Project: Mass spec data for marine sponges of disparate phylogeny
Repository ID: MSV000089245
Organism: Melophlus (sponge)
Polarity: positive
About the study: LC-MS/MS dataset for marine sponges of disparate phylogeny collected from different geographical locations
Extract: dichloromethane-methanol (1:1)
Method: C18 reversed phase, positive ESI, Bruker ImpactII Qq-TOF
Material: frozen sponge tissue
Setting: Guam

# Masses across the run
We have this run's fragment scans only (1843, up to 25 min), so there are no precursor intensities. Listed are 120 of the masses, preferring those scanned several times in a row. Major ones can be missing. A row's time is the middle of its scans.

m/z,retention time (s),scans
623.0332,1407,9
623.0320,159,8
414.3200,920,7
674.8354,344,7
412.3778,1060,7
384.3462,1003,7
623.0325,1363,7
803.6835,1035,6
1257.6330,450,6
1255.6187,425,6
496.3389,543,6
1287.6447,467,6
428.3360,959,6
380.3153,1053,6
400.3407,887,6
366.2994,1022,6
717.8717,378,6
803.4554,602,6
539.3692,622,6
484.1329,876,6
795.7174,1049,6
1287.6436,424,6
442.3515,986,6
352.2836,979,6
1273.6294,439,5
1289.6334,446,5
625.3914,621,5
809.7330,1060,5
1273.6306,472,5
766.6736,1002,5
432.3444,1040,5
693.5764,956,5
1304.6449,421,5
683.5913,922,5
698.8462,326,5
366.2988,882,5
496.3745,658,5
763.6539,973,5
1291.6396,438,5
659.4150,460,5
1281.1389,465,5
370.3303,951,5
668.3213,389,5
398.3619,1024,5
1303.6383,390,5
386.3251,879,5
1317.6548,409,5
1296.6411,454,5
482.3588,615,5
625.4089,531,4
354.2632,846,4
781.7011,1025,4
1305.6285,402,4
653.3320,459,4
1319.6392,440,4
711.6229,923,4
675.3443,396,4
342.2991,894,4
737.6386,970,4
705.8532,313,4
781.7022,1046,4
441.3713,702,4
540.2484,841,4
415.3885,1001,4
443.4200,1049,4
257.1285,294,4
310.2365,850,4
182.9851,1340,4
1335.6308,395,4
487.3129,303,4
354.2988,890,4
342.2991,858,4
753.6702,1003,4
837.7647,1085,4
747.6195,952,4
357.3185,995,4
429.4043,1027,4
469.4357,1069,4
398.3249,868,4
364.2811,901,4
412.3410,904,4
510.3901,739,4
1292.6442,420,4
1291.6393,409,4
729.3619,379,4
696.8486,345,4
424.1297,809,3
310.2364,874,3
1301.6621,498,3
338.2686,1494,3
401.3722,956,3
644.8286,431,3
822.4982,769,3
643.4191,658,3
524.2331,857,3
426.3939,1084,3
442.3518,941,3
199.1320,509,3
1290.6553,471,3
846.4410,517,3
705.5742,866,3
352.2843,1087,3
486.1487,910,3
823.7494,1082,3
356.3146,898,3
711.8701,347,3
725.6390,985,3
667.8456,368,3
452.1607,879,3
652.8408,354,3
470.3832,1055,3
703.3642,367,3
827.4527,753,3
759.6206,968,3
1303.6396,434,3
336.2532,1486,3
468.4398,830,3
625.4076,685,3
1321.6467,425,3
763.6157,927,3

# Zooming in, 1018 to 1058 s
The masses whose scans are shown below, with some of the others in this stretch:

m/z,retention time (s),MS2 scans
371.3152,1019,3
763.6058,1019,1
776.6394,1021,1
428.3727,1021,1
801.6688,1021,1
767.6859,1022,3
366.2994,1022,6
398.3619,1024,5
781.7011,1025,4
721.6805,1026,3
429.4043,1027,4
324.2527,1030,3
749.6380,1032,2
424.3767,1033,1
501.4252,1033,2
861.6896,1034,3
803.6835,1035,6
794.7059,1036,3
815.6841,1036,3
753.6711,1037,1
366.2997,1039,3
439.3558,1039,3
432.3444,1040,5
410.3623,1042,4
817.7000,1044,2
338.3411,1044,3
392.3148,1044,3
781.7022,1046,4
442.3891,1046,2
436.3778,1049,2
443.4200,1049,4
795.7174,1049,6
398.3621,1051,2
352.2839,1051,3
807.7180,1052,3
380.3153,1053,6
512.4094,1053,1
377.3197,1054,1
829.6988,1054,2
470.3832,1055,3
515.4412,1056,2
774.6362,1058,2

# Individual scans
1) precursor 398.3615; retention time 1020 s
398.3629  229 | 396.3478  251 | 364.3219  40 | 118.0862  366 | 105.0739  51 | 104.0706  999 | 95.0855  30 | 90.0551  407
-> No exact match. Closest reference: FA 20:1 amide of valine ([M+H]+ 410.3629), shifted by -12.0000 (-C). Likely C24H47NO3, observed as [M+H]+. The link is tentative.

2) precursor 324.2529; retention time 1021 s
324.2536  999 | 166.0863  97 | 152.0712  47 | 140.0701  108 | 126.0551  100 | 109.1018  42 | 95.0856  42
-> Ion C19H34NO3+, likely [M+H]+ of C19H33NO3; structure open.
Ranked candidates for C19H33NO3 [M+H]+:
  Melophlin O, CCC(C)CCCCCCCCC(O)=C1C(=O)C(C)N(C)C1=O 0.15
  Melophlin N, CC(C)CCCCCCCCCC(O)=C1C(=O)C(C)N(C)C1=O 0.12
  Melophlin C, CCCCCCCC(C)CCCC(O)=C1C(=O)C(C)N(C)C1=O 0.09
  melophlin B, CCCCCCCCC(C)CCC(O)=C1C(=O)C(C)N(C)C1=O 0.06
  not listed 0.58

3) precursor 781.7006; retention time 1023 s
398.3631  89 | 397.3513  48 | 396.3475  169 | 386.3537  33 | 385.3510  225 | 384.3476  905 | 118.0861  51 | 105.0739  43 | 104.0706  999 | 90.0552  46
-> Small ions: 118.0861 C5H12NO2+, 104.0706 C4H10NO2+.

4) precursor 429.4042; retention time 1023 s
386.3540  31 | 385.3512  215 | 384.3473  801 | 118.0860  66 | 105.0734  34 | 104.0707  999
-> Ion formula probably C25H53N2O3+.

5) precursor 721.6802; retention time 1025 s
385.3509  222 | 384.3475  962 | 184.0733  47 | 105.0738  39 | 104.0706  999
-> Candidate ion formulas, none certain: C45H89N2O4+ 0.69. The first would be C45H88N2O4 as [M+H]+. Assuming C45H89N2O4+: peaks explained: 384.3475 C23H46NO3+, 104.0706 C4H10NO2+.

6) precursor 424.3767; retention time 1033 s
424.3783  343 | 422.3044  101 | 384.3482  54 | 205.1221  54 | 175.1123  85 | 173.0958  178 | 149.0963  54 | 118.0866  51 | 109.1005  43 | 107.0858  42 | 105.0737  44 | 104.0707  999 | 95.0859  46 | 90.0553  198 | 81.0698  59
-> Fragments: 173.0958 C12H13O+, 104.0707 C4H10NO2+, 90.0553 C3H8NO2+. Ion C26H50NO3+, likely [M+H]+ of C26H49NO3; structure open. Likely class: Carboxylic acids and derivatives.

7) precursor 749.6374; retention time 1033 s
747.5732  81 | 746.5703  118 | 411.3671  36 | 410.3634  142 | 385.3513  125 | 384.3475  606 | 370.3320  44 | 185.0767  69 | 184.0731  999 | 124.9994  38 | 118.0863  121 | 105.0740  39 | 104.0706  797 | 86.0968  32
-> Small ions: 118.0863 C5H12NO2+, 104.0706 C4H10NO2+.

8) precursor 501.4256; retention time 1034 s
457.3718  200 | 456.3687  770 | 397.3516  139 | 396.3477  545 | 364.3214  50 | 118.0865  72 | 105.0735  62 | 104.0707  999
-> Candidate ion formulas, none certain: C28H57N2O5+ 0.24. Mass differences fit C2H7N to 456.3687. Small ions: 118.0865 C5H12NO2+, 104.0707 C4H10NO2+.

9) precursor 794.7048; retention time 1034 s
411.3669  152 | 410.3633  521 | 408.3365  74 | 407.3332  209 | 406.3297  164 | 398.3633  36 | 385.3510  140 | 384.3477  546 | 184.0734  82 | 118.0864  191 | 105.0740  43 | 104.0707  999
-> Small ions: 118.0864 C5H12NO2+, 104.0707 C4H10NO2+.

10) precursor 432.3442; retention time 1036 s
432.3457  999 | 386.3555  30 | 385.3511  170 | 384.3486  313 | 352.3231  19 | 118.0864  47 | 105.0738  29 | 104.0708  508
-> Ion C25H47NNaO3+, likely [M+Na]+ of C25H47NO3; structure open. Likely class: Carboxylic acids and derivatives. Another ion of the same compound would help confirm this.

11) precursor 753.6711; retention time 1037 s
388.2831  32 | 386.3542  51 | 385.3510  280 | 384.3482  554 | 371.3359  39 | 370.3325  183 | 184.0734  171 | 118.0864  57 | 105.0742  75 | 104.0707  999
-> Small ions: 118.0864 C5H12NO2+, 104.0707 C4H10NO2+.

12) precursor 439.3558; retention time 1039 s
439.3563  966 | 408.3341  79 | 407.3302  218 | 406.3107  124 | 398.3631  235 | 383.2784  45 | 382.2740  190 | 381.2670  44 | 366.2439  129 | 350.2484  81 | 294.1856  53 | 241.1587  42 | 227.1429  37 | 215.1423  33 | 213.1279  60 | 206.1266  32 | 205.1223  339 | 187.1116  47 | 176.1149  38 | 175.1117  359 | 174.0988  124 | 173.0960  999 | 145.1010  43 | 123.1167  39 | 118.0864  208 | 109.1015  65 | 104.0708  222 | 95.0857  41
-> Ion C30H47O2+, likely [M+H]+ of C30H46O2; structure open.

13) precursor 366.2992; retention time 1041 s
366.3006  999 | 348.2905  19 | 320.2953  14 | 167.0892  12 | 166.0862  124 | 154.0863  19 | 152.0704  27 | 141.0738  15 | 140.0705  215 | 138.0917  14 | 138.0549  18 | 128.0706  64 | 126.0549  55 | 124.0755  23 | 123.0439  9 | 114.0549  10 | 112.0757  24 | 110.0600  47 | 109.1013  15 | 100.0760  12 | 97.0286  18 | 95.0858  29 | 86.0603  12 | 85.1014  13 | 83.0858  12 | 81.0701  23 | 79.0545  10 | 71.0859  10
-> Assigned product ions: 166.0862 C9H12NO2+, 140.0705 C7H10NO2+, 128.0706 C6H10NO2+, 126.0549 C6H8NO2+, 110.0600 C6H8NO+, 95.0858 C7H11+. [M+H]+ of C22H39NO3; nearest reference C(CCCCCCCCC)CCCCCC(=O)c1c(O)c(C)n(C)c1O, or a close isomer. Branching and double-bond position are not determined by this spectrum.

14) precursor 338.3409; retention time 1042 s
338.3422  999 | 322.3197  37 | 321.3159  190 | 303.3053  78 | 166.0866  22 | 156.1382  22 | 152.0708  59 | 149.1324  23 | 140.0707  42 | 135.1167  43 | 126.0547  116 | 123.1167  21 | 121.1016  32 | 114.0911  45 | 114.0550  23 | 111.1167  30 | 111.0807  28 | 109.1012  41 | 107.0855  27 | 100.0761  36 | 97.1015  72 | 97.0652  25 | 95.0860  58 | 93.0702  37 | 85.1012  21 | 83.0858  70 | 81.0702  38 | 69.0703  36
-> Ion C22H44NO+, likely [M+H]+ of C22H43NO; structure open. Likely class: Fatty Acyls.

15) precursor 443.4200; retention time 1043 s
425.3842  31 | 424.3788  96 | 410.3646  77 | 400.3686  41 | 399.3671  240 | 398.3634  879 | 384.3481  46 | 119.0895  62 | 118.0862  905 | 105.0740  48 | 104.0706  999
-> Ion formula probably C26H55N2O3+.

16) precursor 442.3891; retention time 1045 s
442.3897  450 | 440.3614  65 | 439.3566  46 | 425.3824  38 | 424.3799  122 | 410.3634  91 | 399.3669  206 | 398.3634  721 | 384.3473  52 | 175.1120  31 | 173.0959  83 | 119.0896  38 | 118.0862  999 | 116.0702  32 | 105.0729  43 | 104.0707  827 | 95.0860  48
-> Peaks explained: 118.0862 C5H12NO2+, 104.0707 C4H10NO2+. Ion formula probably C26H52NO4+.

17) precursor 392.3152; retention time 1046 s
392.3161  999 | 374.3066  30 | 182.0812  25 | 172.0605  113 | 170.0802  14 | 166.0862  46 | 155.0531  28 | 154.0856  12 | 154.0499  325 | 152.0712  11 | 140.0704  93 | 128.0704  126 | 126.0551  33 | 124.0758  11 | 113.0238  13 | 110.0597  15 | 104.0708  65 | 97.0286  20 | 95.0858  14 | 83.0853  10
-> Ion C24H42NO3+, likely [M+H]+ of C24H41NO3; structure open.

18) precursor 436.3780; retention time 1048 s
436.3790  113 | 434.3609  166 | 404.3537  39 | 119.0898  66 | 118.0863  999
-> Ion C27H50NO3+, likely [M+H]+ of C27H49NO3; structure open.

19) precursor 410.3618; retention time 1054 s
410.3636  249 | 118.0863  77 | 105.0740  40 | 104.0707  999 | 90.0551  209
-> This mass peaks at the same time as that of scan 10, and the two masses fit one molecule, C25H47NO3, as [M+Na]+ there and [M+H]+ here. The ion is then C25H48NO3+.

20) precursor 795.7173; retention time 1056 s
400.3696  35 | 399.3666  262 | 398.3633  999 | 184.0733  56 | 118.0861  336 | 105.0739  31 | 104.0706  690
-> Ion C48H95N2O6+, likely [2M+H]+ of C24H47NO3; structure open. Another ion of the same compound would help confirm this.

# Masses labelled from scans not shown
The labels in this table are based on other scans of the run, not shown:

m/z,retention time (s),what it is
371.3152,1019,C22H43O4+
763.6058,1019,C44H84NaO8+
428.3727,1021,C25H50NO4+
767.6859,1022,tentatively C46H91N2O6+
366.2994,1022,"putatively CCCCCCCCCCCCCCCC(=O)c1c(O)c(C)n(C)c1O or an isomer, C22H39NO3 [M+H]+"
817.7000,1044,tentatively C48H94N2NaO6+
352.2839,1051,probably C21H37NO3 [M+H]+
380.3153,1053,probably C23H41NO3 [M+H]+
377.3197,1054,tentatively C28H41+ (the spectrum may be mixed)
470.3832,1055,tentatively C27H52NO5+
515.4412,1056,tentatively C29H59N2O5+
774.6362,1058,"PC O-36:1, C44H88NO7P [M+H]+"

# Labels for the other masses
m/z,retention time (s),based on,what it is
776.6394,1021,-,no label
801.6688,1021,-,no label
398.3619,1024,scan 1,probably C24H47NO3 [M+H]+
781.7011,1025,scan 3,no label
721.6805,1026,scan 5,no label
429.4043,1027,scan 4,tentatively C25H53N2O3+
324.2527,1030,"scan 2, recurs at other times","probably C19H33NO3 [M+H]+ (perhaps background, or a peak's tail)"
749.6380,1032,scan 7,no label
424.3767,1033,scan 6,probably C26H49NO3 [M+H]+
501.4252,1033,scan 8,no label
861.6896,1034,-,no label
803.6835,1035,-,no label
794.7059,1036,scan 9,no label
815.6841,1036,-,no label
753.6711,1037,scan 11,no label
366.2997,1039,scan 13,"tentatively CCCCCCCCCCCCCCCC(=O)c1c(O)c(C)n(C)c1O or an isomer, C22H39NO3 [M+H]+"
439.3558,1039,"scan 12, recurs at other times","probably C30H46O2 [M+H]+ (perhaps background, or a peak's tail)"
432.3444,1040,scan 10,probably C25H47NO3 [M+Na]+
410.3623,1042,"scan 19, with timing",probably [M+H]+ of the molecule that gives 432.3444 (C25H47NO3)
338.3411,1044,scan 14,probably C22H43NO [M+H]+
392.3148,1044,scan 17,probably C24H41NO3 [M+H]+
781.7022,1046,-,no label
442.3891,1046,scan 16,tentatively C26H52NO4+
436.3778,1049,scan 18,probably C27H49NO3 [M+H]+
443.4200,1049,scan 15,tentatively C26H55N2O3+
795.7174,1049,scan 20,probably C24H47NO3 [2M+H]+
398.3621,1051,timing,probably [M+H]+ of the molecule that gives 795.7174 (C24H47NO3)
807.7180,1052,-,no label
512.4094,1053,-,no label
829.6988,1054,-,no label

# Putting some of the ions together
- At 1040 s, 2 masses probably come from one molecule, C25H47NO3: 432.3444 [M+Na]+ and 410.3623 [M+H]+.
- At 1049 s, 2 masses probably come from one molecule, C24H47NO3: 795.7174 [2M+H]+ and 398.3621 [M+H]+.